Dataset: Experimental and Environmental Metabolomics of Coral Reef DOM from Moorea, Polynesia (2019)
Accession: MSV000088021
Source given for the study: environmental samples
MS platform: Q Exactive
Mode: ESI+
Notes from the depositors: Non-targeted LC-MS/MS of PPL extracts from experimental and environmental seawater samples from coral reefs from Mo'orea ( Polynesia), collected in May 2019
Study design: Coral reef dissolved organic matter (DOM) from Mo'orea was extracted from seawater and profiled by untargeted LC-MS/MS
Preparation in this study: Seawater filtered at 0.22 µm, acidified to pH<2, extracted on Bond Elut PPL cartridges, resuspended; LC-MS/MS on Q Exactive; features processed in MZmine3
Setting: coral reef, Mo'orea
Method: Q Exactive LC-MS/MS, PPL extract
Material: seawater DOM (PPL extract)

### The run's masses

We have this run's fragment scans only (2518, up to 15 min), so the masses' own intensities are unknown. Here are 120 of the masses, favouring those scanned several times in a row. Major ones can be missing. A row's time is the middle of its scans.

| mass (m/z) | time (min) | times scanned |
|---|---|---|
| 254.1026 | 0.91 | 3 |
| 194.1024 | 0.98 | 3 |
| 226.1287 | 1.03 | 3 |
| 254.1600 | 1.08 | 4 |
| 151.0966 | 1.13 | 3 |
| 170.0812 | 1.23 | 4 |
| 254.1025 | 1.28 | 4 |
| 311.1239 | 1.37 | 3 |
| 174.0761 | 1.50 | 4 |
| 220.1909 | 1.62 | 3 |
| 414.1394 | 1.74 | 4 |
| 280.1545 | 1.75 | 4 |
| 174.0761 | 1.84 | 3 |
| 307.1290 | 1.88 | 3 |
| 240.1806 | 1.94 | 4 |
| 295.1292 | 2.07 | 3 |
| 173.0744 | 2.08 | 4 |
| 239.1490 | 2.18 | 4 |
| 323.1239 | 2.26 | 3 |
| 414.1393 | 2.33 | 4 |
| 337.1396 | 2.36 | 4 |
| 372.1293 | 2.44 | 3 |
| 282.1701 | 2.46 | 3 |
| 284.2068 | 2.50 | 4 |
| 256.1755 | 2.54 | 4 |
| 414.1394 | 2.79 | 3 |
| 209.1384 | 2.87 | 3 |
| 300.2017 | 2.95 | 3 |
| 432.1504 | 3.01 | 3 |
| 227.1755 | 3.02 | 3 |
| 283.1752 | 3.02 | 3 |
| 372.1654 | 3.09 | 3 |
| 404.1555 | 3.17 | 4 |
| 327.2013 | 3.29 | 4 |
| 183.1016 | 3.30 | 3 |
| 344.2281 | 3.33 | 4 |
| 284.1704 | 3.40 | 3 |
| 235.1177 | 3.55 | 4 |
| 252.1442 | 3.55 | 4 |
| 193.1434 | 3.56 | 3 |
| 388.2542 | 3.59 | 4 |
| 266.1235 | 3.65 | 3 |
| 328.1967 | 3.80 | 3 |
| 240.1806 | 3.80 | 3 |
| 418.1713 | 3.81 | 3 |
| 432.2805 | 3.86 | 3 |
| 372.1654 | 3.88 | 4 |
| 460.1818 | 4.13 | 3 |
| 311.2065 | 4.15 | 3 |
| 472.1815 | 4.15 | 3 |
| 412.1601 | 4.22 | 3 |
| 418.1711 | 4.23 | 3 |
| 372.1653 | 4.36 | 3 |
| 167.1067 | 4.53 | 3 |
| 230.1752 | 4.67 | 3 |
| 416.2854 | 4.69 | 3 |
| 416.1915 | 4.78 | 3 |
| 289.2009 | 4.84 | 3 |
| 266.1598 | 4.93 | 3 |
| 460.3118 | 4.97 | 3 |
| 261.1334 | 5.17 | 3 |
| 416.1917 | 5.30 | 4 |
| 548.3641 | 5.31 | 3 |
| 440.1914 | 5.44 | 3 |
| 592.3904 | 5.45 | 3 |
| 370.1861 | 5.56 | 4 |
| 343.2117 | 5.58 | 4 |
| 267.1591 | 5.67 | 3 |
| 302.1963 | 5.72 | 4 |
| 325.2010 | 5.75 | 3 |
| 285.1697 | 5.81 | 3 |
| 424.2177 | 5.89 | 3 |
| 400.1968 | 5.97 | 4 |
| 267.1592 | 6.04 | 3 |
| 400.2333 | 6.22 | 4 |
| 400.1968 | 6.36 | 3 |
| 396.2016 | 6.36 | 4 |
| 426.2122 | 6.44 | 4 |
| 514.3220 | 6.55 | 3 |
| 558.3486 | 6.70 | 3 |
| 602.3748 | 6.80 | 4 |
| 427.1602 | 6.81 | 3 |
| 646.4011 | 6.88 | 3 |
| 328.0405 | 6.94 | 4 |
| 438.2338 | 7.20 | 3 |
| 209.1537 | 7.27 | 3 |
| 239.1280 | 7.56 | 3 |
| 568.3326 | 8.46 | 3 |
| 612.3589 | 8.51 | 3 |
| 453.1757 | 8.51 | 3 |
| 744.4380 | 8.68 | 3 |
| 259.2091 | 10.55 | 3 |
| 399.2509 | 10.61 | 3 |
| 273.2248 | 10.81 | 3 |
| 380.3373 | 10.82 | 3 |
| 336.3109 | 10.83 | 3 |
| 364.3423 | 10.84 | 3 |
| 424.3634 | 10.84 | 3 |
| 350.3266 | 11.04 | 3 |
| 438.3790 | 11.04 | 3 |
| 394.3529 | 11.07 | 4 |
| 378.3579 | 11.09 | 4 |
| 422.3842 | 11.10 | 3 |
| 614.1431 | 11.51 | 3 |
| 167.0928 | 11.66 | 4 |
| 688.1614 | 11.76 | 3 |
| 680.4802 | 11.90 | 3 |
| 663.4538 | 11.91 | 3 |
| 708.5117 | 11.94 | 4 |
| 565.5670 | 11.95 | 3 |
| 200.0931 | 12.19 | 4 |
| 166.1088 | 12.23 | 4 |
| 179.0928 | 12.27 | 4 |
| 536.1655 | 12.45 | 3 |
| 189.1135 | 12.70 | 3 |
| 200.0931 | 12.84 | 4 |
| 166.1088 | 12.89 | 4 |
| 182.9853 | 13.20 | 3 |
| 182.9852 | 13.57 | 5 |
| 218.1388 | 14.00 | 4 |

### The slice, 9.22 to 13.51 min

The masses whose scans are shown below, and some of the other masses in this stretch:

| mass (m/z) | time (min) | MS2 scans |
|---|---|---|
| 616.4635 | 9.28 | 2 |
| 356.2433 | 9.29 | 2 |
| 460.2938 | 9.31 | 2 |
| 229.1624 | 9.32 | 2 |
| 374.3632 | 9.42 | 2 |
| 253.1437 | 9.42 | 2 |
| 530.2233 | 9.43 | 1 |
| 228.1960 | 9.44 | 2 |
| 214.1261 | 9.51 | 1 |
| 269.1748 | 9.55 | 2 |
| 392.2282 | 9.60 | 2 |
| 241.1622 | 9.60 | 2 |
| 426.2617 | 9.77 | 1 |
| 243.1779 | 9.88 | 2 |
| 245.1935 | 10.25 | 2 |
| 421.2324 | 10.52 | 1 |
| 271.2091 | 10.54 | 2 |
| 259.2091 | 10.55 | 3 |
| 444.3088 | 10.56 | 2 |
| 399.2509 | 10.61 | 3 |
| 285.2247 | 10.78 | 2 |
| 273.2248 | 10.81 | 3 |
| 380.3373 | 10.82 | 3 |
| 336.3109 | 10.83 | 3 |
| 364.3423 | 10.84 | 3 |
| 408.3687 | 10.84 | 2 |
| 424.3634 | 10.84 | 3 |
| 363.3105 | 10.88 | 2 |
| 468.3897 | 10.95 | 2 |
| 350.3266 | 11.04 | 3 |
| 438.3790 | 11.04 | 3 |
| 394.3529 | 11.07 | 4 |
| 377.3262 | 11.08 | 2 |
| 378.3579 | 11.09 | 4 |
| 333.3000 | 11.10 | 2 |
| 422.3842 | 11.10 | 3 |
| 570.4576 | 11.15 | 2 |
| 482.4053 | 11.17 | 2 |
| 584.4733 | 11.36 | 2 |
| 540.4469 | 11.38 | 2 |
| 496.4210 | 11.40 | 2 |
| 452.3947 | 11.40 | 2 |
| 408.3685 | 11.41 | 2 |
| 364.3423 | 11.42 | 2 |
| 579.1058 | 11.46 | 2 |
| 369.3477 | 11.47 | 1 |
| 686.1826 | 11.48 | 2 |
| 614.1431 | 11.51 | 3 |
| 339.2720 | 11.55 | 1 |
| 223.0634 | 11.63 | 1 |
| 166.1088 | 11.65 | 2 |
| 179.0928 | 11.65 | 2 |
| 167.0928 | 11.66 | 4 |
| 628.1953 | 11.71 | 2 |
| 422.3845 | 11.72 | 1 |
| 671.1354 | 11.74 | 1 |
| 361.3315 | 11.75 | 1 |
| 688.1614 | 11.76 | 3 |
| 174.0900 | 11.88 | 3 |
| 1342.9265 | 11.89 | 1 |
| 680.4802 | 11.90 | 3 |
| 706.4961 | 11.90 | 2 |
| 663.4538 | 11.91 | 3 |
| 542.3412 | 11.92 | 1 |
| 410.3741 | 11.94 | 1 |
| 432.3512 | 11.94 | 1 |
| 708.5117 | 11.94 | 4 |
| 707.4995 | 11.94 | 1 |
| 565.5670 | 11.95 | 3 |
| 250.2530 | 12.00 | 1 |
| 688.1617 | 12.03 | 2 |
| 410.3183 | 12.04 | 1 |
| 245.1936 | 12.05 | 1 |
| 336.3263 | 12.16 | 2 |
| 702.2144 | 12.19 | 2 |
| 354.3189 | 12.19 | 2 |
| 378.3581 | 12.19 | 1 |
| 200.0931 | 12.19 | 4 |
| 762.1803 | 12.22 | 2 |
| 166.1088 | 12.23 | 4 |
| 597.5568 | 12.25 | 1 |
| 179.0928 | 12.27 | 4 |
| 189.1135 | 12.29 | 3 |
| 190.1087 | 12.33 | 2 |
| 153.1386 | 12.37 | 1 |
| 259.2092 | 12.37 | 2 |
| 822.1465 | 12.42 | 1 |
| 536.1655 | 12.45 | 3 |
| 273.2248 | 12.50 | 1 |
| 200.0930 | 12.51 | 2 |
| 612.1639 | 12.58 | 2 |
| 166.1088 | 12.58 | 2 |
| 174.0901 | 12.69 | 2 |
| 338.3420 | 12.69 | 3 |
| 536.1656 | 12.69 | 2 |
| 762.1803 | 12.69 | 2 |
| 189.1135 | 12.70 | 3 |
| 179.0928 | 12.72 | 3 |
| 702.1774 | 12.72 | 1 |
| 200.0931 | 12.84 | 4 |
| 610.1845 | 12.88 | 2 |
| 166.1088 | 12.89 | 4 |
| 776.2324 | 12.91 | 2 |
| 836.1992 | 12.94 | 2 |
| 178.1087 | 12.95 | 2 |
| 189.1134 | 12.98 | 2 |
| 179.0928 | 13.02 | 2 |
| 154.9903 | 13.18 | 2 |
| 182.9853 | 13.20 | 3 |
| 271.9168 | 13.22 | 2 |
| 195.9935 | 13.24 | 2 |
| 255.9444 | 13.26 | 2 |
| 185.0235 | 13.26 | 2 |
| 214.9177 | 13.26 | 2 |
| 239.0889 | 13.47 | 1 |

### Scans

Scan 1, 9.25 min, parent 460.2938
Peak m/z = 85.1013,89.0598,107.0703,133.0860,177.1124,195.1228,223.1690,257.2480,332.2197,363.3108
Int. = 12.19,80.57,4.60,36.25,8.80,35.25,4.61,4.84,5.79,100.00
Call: Likely CCCCCCCCCCCCOCCOCCOCCOCCOS(=O)(=O)O or a close isomer (C20H42O8S, [M+NH4]+). (p = 0.74).
Fragment ions: 85.1013 = C6H13+; 89.0598 = C4H9O2+; 107.0703 = C4H11O3+; 133.0860 = C6H13O3+; 177.1124 = C8H17O4+; 195.1228 = C8H19O5+; 223.1690 = C14H23O2+; 257.2480 = C16H33O2+; 363.3108 = C20H43O5+ (H3NO3S lost)

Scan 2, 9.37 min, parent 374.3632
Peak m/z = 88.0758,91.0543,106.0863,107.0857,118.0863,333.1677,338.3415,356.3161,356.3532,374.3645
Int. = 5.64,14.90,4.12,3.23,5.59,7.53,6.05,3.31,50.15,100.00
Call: Likely formula C22H47NO3 ([M+H]+, ion C22H48NO3+). (p = 0.79).
Fragment ions: 88.0758 = C4H10NO+; 91.0543 = C7H7+; 106.0863 = C4H12NO2+; 107.0857 = C8H11+; 118.0863 = C5H12NO2+; 338.3415 = C22H44NO+ (2 H2O lost); 356.3532 = C22H46NO2+ (H2O lost); 374.3645 = C22H48NO3+ precursor

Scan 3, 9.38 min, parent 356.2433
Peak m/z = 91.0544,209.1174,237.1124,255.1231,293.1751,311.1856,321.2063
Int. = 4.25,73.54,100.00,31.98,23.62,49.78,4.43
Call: Likely formula C19H30O5 ([M+NH4]+, ion C19H34NO5+). (p = 0.86).
Fragment ions: 91.0544 = C7H7+; 209.1174 = C12H17O3+ (C7H17NO2 lost); 255.1231 = C13H19O5+ (C6H15N lost); 293.1751 = C17H25O4+; 311.1856 = C17H27O5+ (C2H7N lost); 321.2063 = C19H29O4+ (H2O + NH3 lost)

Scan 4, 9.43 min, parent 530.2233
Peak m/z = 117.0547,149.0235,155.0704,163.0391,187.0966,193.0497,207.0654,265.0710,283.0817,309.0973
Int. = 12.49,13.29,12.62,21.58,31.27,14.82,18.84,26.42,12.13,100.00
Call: Likely formula C24H32O12 ([M+NH4]+, ion C24H36NO12+). (p = 0.99).
Fragment ions: 117.0547 = C5H9O3+; 149.0235 = C8H5O3+; 155.0704 = C8H11O3+; 163.0391 = C9H7O3+; 187.0966 = C9H15O4+; 193.0497 = C10H9O4+; 207.0654 = C11H11O4+; 265.0710 = C13H13O6+; 283.0817 = C13H15O7+; 309.0973 = C15H17O7+

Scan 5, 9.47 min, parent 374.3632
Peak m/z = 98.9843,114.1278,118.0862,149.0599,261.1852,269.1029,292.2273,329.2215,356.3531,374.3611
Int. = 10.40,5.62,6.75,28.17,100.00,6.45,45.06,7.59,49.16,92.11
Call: Ion formula C22H48NO3+; adduct and structure open. A better scan would help confirm this.

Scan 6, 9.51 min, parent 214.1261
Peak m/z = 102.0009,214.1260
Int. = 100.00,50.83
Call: Ion formula C11H20NOS+; adduct and structure open. (p = 1.00).
Fragment ions: 102.0009 = C3H4NOS+ (C8H16 lost); 214.1260 = C11H20NOS+ precursor

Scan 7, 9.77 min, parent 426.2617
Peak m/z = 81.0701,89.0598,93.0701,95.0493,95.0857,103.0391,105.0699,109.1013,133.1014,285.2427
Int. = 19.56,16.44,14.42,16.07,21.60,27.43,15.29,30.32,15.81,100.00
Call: Level 3: LPE 14:0 | C19H40NO7P | [M+H]+.
Fragment ions: 81.0701 = C6H9+; 89.0598 = C4H9O2+; 93.0701 = C7H9+; 95.0493 = C6H7O+; 95.0857 = C7H11+; 103.0391 = C4H7O3+; 105.0699 = C8H9+; 109.1013 = C8H13+; 133.1014 = C10H13+; 285.2427 = C17H33O3+ (C2H8NO4P lost)

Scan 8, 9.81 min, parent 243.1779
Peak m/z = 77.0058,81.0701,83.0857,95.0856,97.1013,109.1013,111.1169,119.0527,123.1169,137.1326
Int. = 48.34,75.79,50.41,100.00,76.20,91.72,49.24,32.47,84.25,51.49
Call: Ranked ion formulas (unconfirmed): C14H27OS+ 0.88. If C14H27OS+: fragments: 137.1326 C10H17+, 123.1169 C9H15+, 119.0527 C5H11OS+, 111.1169 C8H15+, 109.1013 C8H13+, 97.1013 C7H13+, 95.0856 C7H11+, 83.0857 C6H11+, 81.0701 C6H9+, 77.0058 C2H5OS+.

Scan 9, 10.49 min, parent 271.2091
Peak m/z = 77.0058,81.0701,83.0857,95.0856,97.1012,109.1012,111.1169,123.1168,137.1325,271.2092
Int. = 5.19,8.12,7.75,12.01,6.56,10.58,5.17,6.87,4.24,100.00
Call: Likely formula C16H30OS ([M+H]+, ion C16H31OS+). (p = 0.88).
Fragment ions: 77.0058 = C2H5OS+ (C14H26 lost); 81.0701 = C6H9+ (C10H22OS lost); 83.0857 = C6H11+ (C10H20OS lost); 95.0856 = C7H11+ (C9H20OS lost); 97.1012 = C7H13+ (C9H18OS lost); 109.1012 = C8H13+ (C8H18OS lost); 111.1169 = C8H15+ (C8H16OS lost); 123.1168 = C9H15+ (C7H16OS lost); 137.1325 = C10H17+ (C6H14OS lost); 271.2092 = C16H31OS+ precursor

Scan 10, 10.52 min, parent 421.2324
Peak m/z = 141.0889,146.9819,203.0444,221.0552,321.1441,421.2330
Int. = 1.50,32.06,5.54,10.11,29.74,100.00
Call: Likely formula C18H39O7P ([M+Na]+, ion C18H39NaO7P+). (p = 1.00). Class: Organic phosphoric acids and derivatives.
Fragment ions: 141.0889 = C6H14NaO2+; 146.9819 = C2H5NaO4P+; 203.0444 = C6H13NaO4P+; 221.0552 = C6H15NaO5P+; 321.1441 = C12H27NaO6P+ (C6H12O lost); 421.2330 = C18H39NaO7P+ precursor
Structure candidates for C18H39O7P [M+Na]+, most likely first: Tri(butoxyethyl)phosphate, CCCCOCCOP(=O)(OCCOCCCC)OCCOCCCC (0.17); none of these (0.83)

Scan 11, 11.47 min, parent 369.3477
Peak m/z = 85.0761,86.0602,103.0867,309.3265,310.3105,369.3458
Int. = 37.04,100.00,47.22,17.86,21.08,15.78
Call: Likely formula C22H44N2O2 ([M+H]+, ion C22H45N2O2+). (p = 0.98).
Fragment ions: 85.0761 = C4H9N2+; 86.0602 = C4H8NO+; 103.0867 = C4H11N2O+; 309.3265 = C20H41N2+ (C2H4O2 lost); 310.3105 = C20H40NO+ (C2H5NO lost); 369.3458 = C22H45N2O2+ precursor
Structure candidates for C22H44N2O2 [M+H]+, most likely first: CCCCCCCCCCCCCCCCCC(=O)NCCNC(C)=O (in silico) (0.17); none of these (0.83)

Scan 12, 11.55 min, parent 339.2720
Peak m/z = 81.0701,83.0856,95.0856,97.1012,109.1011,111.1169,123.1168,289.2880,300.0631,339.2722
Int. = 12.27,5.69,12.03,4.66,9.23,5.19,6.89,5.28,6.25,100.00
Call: Ranked ion formulas (unconfirmed): C21H39OS+ 0.78. If C21H39OS+: fragments: 123.1168 C9H15+, 111.1169 C8H15+, 109.1011 C8H13+, 97.1012 C7H13+, 95.0856 C7H11+, 83.0856 C6H11+, 81.0701 C6H9+.

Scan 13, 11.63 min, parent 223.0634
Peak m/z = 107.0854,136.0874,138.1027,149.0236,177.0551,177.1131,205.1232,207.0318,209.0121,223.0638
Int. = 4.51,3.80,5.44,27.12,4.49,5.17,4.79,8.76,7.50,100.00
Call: Fragments with one fitting formula: 136.0874 C7H10N3+, 107.0854 C8H11+.

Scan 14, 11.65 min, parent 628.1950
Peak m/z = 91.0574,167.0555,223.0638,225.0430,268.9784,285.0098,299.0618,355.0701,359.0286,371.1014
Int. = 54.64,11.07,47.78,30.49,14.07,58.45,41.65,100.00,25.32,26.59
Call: Reads as siloxane background ion. (p = 0.95)

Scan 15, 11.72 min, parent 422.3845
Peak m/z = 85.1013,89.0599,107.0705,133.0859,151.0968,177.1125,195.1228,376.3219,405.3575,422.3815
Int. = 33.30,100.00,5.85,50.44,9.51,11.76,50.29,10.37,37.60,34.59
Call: [M+NH4]+ of C23H48O5; a weak lead is 2-[2-[2-(2-pentadecoxyethoxy)ethoxy]ethoxy]ethanol, CCCCCCCCCCCCCCCOCCOCCOCCOCCO or something close to it. (p = 0.55).
Fragment ions: 85.1013 = C6H13+; 107.0705 = C4H11O3+; 151.0968 = C6H15O4+; 195.1228 = C8H19O5+; 405.3575 = C23H49O5+ (NH3 lost); 422.3815 = C23H52NO5+ precursor

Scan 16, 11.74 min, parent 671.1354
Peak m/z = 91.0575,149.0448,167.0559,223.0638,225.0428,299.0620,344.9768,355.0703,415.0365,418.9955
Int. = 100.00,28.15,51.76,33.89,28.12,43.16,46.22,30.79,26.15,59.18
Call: Reads as siloxane background ion. (p = 0.95)

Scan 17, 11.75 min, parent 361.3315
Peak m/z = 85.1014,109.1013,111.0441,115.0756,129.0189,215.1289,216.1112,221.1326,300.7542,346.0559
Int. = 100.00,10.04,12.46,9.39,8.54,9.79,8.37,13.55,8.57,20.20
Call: Ion formula probably C21H45O4+. (p = 0.65).
Fragment ions: 85.1014 = C6H13+; 109.1013 = C8H13+; 115.0756 = C6H11O2+
Structure candidates for C21H44O4 [M+H]+, most likely first: 1-octadecoxypropane-1,2,3-triol, CCCCCCCCCCCCCCCCCCOC(O)C(O)CO (0.10); none of these (0.90)

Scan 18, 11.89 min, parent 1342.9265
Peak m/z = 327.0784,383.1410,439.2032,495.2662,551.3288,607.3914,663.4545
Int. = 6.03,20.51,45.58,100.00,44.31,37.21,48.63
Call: [2M+NH4]+ of C42H63O4P, probably Tris(2,4-di-tert-butylphenyl)phosphate, CC(C)(C)c1ccc(OP(=O)(Oc2ccc(C(C)(C)C)cc2C(C)(C)C)Oc2ccc(C(C)(C)C)cc2C(C)(C)C)c(C(C)(C)C)c1. Another ion of the same compound would help confirm this. (p = 0.74).
Fragment ions: 327.0784 = C18H16O4P+; 383.1410 = C22H24O4P+; 439.2032 = C26H32O4P+; 495.2662 = C30H40O4P+

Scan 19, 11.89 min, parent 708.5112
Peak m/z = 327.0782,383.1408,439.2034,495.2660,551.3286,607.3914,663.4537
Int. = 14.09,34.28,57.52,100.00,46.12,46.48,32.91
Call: Ranked ion formulas (unconfirmed): C44H71NO4P+ 0.09. Losses from the precursor: C2H7N to 663.4537.

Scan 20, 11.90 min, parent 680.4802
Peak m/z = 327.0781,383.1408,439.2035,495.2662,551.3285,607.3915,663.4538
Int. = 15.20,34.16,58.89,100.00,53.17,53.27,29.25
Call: Appears at about the same time as scan 18, and the two masses fit one molecule, C42H63O4P, as [2M+NH4]+ there and [M+NH4]+ here. [M+NH4]+ of C42H63O4P, probably Tris(2,4-di-tert-butylphenyl)phosphate, CC(C)(C)c1ccc(OP(=O)(Oc2ccc(C(C)(C)C)cc2C(C)(C)C)Oc2ccc(C(C)(C)C)cc2C(C)(C)C)c(C(C)(C)C)c1. (p = 0.84).
Fragment ions: 327.0781 = C18H16O4P+; 383.1408 = C22H24O4P+; 439.2035 = C26H32O4P+; 495.2662 = C30H40O4P+ (C12H27N lost); 551.3285 = C34H48O4P+ (C8H19N lost); 607.3915 = C38H56O4P+ (C4H11N lost); 663.4538 = C42H64O4P+ (NH3 lost)
Structure candidates for C42H63O4P [M+NH4]+, most likely first: Tris(2,4-di-tert-butylphenyl)phosphate, CC(C)(C)c1ccc(OP(=O)(Oc2ccc(C(C)(C)C)cc2C(C)(C)C)Oc2ccc(C(C)(C)C)cc2C(C)(C)C)c(C(C)(C)C)c1 (0.84); none of these (0.16)

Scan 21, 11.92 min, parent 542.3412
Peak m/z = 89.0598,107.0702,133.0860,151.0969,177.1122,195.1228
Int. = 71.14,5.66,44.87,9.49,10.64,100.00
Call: Fragments with one fitting formula: 151.0969 C6H15O4+, 133.0860 C6H13O3+, 107.0702 C4H11O3+, 89.0598 C4H9O2+. Possible markers: 133.0860 (polyethylene glycol unit), 89.0598 (polyethylene glycol unit).

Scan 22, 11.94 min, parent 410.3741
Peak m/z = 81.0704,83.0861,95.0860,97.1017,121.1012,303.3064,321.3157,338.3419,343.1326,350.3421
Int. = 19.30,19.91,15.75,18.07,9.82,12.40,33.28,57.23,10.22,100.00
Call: Likely formula C24H47N3O2 ([M+H]+, ion C24H48N3O2+). (p = 0.82).
Fragment ions: 81.0704 = C6H9+; 83.0861 = C6H11+; 95.0860 = C7H11+; 97.1017 = C7H13+; 121.1012 = C9H13+; 321.3157 = C22H41O+ (C2H7N3O lost); 338.3419 = C22H44NO+ (C2H4N2O lost); 350.3421 = C23H44NO+ (CH4N2O lost)

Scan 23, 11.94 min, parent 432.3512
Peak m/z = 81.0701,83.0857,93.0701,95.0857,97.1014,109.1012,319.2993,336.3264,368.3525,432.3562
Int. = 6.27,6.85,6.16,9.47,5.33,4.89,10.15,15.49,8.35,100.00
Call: Ranked ion formulas (unconfirmed): C24H50NO3S+ 0.78. Top candidate: [M+H]+ of C24H49NO3S. If C24H50NO3S+: fragment formulas: 368.3525 C23H46NO2+, 336.3264 C22H42NO+, 319.2993 C22H39O+, 109.1012 C8H13+, 97.1014 C7H13+, 95.0857 C7H11+, 93.0701 C7H9+, 83.0857 C6H11+, 81.0701 C6H9+.

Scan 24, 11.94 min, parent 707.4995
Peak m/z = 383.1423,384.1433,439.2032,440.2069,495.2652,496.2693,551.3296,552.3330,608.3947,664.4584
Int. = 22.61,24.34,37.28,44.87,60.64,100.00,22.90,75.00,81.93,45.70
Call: Ranked ion formulas (unconfirmed): C43H67N2O6+ 0.39.

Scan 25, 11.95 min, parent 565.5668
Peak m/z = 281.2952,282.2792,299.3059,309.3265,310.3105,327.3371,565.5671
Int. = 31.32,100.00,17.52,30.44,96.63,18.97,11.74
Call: Likely N-[2-(hexadecanoylamino)ethyl]octadecanamide, CCCCCCCCCCCCCCCCCC(=O)NCCNC(=O)CCCCCCCCCCCCCCC or a close isomer (C36H72N2O2, [M+H]+). (p = 0.73).
Fragment ions: 281.2952 = C18H37N2+; 282.2792 = C18H36NO+; 299.3059 = C18H39N2O+; 309.3265 = C20H41N2+; 310.3105 = C20H40NO+; 327.3371 = C20H43N2O+; 565.5671 = C36H73N2O2+ precursor

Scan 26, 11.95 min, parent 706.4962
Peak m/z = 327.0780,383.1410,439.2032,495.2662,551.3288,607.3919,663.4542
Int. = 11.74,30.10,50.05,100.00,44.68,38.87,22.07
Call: Ranked ion formulas (unconfirmed): C44H69NO4P+ 0.16.

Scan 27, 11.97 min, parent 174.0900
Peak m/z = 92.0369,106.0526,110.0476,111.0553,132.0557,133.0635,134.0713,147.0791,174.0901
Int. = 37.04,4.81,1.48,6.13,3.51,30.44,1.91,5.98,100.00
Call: Losses from the precursor: HCN to 147.0791. Fragments with one fitting formula: 134.0713 C7H8N3+, 132.0557 C7H6N3+.

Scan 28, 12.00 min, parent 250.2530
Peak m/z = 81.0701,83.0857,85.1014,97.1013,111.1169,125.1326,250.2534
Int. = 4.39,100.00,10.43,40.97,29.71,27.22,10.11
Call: Ion formula C17H32N+; adduct and structure open. (p = 1.00).
Fragment ions: 81.0701 = C6H9+ (C11H23N lost); 83.0857 = C6H11+ (C11H21N lost); 85.1014 = C6H13+ (C11H19N lost); 97.1013 = C7H13+ (C10H19N lost); 111.1169 = C8H15+ (C9H17N lost); 125.1326 = C9H17+ (C8H15N lost); 250.2534 = C17H32N+ precursor

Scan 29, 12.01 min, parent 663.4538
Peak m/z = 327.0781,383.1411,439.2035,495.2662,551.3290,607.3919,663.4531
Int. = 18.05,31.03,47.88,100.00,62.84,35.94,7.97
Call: Appears at about the same time as scan 18, and together they fit one molecule, C42H63O4P, as [2M+NH4]+ there and [M+H]+ here. [M+H]+, C42H63O4P, CC(C)(C)c1ccc(OP(=O)(Oc2ccc(C(C)(C)C)cc2C(C)(C)C)Oc2ccc(C(C)(C)C)cc2C(C)(C)C)c(C(C)(C)C)c1, Tris(2,4-di-tert-butylphenyl)phosphate [level 2].
Fragment ions: 383.1411 = C22H24O4P+; 439.2035 = C26H32O4P+; 495.2662 = C30H40O4P+ (C12H24 lost); 551.3290 = C34H48O4P+ (C8H16 lost); 607.3919 = C38H56O4P+ (C4H8 lost); 663.4531 = C42H64O4P+ precursor

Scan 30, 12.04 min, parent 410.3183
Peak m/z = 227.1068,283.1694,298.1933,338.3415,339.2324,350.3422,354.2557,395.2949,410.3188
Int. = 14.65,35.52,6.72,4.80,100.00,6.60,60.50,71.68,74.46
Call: Ranked ion formulas (unconfirmed): C24H45NO2P+ 0.13. Losses from the precursor: C4H8 to 354.2557.

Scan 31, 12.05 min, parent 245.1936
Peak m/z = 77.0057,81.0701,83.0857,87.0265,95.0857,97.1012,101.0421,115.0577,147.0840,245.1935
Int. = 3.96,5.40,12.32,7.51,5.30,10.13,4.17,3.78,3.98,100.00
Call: Likely formula C14H28OS ([M+H]+, ion C14H29OS+). (p = 0.90).
Fragment ions: 77.0057 = C2H5OS+ (C12H24 lost); 81.0701 = C6H9+; 83.0857 = C6H11+ (C8H18OS lost); 87.0265 = C4H7S+ (C10H22O lost); 95.0857 = C7H11+; 97.1012 = C7H13+ (C7H16OS lost); 101.0421 = C5H9S+ (C9H20O lost); 115.0577 = C6H11S+ (C8H18O lost); 147.0840 = C7H15OS+ (C7H14 lost); 245.1935 = C14H29OS+ precursor

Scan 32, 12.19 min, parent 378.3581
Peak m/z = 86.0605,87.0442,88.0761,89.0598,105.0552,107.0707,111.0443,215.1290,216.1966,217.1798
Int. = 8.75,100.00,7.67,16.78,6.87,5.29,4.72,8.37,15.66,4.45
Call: Fragments with one fitting formula: 107.0707 C4H11O3+, 105.0552 C4H9O3+, 89.0598 C4H9O2+, 88.0761 C4H10NO+, 87.0442 C4H7O2+, 86.0605 C4H8NO+. Possible markers: 89.0598 (polyethylene glycol unit).

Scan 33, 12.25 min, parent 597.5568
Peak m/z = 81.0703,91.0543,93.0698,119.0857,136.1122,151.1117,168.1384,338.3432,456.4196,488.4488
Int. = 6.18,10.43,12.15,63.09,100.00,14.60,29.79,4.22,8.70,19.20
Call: Level 4: C36H73N2O4+.
Fragment ions: 81.0703 = C6H9+; 91.0543 = C7H7+; 93.0698 = C7H9+; 119.0857 = C9H11+; 136.1122 = C9H14N+; 151.1117 = C10H15O+; 168.1384 = C10H18NO+; 338.3432 = C22H44NO+

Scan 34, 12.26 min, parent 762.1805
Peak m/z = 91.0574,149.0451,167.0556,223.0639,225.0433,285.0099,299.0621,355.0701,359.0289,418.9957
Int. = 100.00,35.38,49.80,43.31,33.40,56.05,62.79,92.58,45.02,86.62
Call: Reads as siloxane background ion. (p = 0.95)

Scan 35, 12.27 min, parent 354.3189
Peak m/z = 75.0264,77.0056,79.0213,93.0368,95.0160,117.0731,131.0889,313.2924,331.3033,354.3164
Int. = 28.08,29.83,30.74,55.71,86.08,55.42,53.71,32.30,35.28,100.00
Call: Unassigned.

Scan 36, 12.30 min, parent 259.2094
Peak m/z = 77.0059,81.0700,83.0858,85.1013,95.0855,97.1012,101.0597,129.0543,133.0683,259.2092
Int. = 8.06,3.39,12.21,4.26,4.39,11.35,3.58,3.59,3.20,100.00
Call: Likely formula C15H30OS ([M+H]+, ion C15H31OS+). (p = 0.89).
Fragment ions: 77.0059 = C2H5OS+ (C13H26 lost); 81.0700 = C6H9+; 83.0858 = C6H11+ (C9H20OS lost); 85.1013 = C6H13+ (C9H18OS lost); 95.0855 = C7H11+; 97.1012 = C7H13+ (C8H18OS lost); 133.0683 = C6H13OS+ (C9H18 lost); 259.2092 = C15H31OS+ precursor

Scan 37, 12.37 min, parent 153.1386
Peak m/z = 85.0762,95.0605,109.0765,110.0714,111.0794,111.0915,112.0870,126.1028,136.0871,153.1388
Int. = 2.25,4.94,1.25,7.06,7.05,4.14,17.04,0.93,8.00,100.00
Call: Ion formula C9H17N2+; adduct and structure open. A better scan would help confirm this.

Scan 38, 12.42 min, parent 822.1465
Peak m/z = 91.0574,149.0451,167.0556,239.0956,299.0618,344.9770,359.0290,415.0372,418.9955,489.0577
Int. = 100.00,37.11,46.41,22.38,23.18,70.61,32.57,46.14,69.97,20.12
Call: Reads as siloxane background ion. A better scan would help confirm this. (p = 0.93)

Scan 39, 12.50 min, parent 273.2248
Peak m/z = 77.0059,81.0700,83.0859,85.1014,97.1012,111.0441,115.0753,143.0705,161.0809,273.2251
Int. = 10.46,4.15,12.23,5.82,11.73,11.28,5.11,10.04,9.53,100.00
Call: Likely formula C16H32OS ([M+H]+, ion C16H33OS+). A better scan would help confirm this. (p = 0.84).
Fragment ions: 77.0059 = C2H5OS+ (C14H28 lost); 81.0700 = C6H9+; 83.0859 = C6H11+ (C10H22OS lost); 85.1014 = C6H13+ (C10H20OS lost); 97.1012 = C7H13+ (C9H20OS lost); 273.2251 = C16H33OS+ precursor

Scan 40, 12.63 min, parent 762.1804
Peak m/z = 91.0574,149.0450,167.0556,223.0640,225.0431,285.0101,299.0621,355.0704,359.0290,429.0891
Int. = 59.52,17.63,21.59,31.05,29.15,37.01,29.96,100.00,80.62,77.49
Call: Reads as siloxane background ion. (p = 0.95)

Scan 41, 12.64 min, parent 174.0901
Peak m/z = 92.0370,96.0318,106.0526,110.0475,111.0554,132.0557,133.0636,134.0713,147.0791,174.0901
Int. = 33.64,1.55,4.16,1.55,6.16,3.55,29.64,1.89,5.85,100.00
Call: Losses from the precursor: HCN to 147.0791. Fragments with one fitting formula: 134.0713 C7H8N3+, 132.0557 C7H6N3+.

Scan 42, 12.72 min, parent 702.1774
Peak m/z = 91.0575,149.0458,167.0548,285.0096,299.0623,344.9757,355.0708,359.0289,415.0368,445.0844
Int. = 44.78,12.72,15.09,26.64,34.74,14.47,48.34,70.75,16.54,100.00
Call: Reads as siloxane background ion. (p = 0.95)

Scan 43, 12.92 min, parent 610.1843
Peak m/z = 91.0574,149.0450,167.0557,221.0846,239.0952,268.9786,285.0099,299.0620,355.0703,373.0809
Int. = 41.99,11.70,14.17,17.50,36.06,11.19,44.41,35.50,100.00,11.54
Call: Reads as siloxane background ion. (p = 0.95)

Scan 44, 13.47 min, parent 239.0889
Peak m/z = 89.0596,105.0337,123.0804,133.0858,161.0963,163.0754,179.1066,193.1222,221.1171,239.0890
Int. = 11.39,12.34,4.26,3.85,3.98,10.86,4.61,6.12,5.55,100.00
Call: Ion formula C10H16NaO5+; adduct and structure open. Another ion of the same compound would help confirm this. (p = 0.97).
Fragment ions: 89.0596 = C4H9O2+ (C6H7NaO3 lost); 105.0337 = C7H5O+; 123.0804 = C8H11O+ (C2H5NaO4 lost); 133.0858 = C6H13O3+ (C4H3NaO2 lost); 163.0754 = C10H11O2+; 239.0890 = C10H16NaO5+ precursor

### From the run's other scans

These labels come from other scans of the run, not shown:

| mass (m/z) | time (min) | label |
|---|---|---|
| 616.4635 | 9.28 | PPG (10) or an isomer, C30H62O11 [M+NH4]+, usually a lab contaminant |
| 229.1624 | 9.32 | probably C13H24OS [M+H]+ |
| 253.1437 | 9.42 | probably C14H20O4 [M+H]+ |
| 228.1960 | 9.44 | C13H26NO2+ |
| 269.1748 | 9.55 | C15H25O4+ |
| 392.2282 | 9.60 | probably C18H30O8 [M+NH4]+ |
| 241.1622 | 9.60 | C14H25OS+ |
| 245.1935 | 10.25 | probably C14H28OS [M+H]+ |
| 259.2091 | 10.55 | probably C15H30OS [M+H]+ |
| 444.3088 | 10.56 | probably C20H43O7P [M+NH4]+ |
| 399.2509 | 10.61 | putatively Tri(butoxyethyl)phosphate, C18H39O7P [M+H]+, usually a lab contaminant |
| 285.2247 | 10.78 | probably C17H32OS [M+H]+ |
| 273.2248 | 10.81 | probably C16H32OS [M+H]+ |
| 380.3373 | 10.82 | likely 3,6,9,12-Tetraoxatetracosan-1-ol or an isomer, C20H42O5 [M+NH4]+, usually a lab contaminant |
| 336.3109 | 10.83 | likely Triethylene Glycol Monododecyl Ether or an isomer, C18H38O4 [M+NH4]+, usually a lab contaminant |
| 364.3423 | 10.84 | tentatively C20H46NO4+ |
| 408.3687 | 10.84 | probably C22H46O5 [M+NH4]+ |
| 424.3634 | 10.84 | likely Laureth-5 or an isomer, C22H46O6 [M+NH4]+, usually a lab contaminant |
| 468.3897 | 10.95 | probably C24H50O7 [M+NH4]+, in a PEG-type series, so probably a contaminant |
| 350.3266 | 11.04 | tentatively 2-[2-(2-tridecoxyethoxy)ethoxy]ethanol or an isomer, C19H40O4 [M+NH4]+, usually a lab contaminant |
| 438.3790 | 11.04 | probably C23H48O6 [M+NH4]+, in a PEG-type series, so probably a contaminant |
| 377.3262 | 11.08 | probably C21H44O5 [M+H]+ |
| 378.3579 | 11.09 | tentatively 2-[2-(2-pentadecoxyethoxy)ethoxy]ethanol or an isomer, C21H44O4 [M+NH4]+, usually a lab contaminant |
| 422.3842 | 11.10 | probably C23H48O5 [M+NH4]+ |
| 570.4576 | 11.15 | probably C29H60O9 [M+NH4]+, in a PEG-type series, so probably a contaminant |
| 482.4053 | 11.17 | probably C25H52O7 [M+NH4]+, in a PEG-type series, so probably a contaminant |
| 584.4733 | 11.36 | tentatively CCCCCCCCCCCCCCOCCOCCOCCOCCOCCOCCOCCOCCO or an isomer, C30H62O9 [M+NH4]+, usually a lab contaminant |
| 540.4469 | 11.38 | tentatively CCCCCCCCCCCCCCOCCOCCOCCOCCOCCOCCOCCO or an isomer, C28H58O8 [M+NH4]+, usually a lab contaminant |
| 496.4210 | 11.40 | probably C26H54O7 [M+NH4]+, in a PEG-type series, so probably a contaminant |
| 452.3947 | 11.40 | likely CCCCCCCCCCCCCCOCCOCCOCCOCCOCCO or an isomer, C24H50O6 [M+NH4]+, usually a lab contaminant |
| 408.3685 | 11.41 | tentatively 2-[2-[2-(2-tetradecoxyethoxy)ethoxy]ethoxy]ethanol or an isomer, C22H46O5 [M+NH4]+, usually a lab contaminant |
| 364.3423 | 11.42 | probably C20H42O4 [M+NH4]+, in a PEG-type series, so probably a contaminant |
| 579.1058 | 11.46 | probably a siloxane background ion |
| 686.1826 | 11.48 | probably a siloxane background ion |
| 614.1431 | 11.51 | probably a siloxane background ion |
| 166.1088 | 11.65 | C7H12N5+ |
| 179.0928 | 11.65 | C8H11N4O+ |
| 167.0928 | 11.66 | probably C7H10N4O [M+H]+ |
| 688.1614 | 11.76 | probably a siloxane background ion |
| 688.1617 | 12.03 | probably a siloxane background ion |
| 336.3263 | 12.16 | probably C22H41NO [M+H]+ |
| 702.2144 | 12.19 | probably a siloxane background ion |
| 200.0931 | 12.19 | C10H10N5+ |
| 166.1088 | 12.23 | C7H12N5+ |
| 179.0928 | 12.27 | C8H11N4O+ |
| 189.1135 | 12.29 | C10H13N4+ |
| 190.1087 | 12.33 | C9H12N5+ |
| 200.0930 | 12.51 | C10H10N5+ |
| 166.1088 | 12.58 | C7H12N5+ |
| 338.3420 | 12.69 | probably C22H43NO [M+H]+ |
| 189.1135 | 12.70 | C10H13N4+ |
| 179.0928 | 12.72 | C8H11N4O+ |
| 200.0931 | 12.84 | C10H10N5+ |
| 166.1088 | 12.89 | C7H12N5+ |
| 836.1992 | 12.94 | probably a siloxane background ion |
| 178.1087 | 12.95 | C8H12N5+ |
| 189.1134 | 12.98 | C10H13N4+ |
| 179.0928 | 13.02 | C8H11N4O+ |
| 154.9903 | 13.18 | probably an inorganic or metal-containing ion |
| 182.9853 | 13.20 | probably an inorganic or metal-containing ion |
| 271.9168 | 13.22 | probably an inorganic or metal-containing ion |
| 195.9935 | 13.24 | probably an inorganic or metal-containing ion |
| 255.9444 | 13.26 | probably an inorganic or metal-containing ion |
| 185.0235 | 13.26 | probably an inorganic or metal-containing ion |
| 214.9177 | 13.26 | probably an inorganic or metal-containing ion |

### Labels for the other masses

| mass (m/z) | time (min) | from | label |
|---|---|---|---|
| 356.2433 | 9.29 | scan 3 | probably C19H30O5 [M+NH4]+ |
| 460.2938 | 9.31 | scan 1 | likely CCCCCCCCCCCCOCCOCCOCCOCCOS(=O)(=O)O or an isomer, C20H42O8S [M+NH4]+, usually a lab contaminant |
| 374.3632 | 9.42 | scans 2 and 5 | probably C22H47NO3 [M+H]+ |
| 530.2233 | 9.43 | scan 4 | probably C24H32O12 [M+NH4]+ |
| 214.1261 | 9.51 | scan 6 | C11H20NOS+ |
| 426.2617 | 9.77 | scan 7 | LPE 14:0, C19H40NO7P [M+H]+ |
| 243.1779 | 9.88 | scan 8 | unassigned |
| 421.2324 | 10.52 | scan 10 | probably C18H39O7P [M+Na]+ |
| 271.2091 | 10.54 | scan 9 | probably C16H30OS [M+H]+ |
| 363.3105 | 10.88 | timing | probably [M+H]+ of the molecule that gives 380.3373 (likely 3,6,9,12-Tetraoxatetracosan-1-ol or an isomer), usually a lab contaminant |
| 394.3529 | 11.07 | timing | probably [M+NH4]+ of the molecule that gives 377.3262 (C21H44O5) |
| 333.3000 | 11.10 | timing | probably [M+H]+ of the molecule that gives 350.3266 (tentatively 2-[2-(2-tridecoxyethoxy)ethoxy]ethanol or an isomer), usually a lab contaminant |
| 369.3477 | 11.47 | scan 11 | probably C22H44N2O2 [M+H]+ |
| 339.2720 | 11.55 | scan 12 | unassigned |
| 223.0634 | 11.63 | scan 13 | unassigned |
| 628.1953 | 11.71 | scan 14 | probably a siloxane background ion |
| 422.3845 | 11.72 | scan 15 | tentatively 2-[2-[2-(2-pentadecoxyethoxy)ethoxy]ethoxy]ethanol or an isomer, C23H48O5 [M+NH4]+, usually a lab contaminant |
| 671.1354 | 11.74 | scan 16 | probably a siloxane background ion |
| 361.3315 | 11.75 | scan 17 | tentatively C21H45O4+ |
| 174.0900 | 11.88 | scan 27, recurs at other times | unassigned (perhaps background, or a peak's tail) |
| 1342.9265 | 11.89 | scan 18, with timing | probably [2M+NH4]+ of the molecule that gives 663.4538 (putatively Tris(2,4-di-tert-butylphenyl)phosphate), usually a lab contaminant |
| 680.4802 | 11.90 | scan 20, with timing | probably [M+NH4]+ of the molecule that gives 663.4538 (putatively Tris(2,4-di-tert-butylphenyl)phosphate), usually a lab contaminant |
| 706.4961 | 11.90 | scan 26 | unassigned |
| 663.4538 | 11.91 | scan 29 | putatively Tris(2,4-di-tert-butylphenyl)phosphate, C42H63O4P [M+H]+, usually a lab contaminant |
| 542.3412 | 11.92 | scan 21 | unassigned |
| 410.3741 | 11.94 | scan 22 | probably C24H47N3O2 [M+H]+ |
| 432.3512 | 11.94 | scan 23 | unassigned |
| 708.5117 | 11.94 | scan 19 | unassigned |
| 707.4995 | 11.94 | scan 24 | unassigned |
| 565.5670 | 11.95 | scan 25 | likely N-[2-(hexadecanoylamino)ethyl]octadecanamide or an isomer, C36H72N2O2 [M+H]+, usually a lab contaminant |
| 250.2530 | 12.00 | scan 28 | C17H32N+ |
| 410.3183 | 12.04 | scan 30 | unassigned |
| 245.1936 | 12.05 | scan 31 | probably C14H28OS [M+H]+ |
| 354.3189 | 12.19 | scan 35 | unassigned |
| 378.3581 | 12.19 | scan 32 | unassigned |
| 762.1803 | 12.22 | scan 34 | probably a siloxane background ion |
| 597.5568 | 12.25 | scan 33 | C36H73N2O4+ |
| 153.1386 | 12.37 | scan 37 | probably C9H17N2+ |
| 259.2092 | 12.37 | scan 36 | probably C15H30OS [M+H]+ |
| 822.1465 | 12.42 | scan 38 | probably a siloxane background ion |
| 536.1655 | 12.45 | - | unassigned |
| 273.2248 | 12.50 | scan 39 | probably C16H32OS [M+H]+ |
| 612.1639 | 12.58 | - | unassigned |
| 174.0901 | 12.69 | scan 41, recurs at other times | unassigned (perhaps background, or a peak's tail) |
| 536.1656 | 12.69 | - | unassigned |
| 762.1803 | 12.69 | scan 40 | probably a siloxane background ion |
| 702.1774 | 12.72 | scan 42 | probably a siloxane background ion |
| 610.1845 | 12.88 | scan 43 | probably a siloxane background ion |
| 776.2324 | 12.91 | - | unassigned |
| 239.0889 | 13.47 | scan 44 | probably C10H16NaO5+ |

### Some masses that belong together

- At 10.82 min, 2 masses probably come from one molecule, likely 3,6,9,12-Tetraoxatetracosan-1-ol or an isomer (C20H42O5), usually a lab contaminant: 380.3373 [M+NH4]+ and 363.3105 [M+H]+.
- At 11.04 min, 2 masses probably come from one molecule, tentatively 2-[2-(2-tridecoxyethoxy)ethoxy]ethanol or an isomer (C19H40O4), usually a lab contaminant: 350.3266 [M+NH4]+ and 333.3000 [M+H]+.
- At 11.08 min, 2 masses probably come from one molecule, C21H44O5: 377.3262 [M+H]+ and 394.3529 [M+NH4]+.
- At 11.91 min, 3 masses probably come from one molecule, putatively Tris(2,4-di-tert-butylphenyl)phosphate (C42H63O4P), usually a lab contaminant: 663.4538 [M+H]+, 680.4802 [M+NH4]+ and 1342.9265 [2M+NH4]+.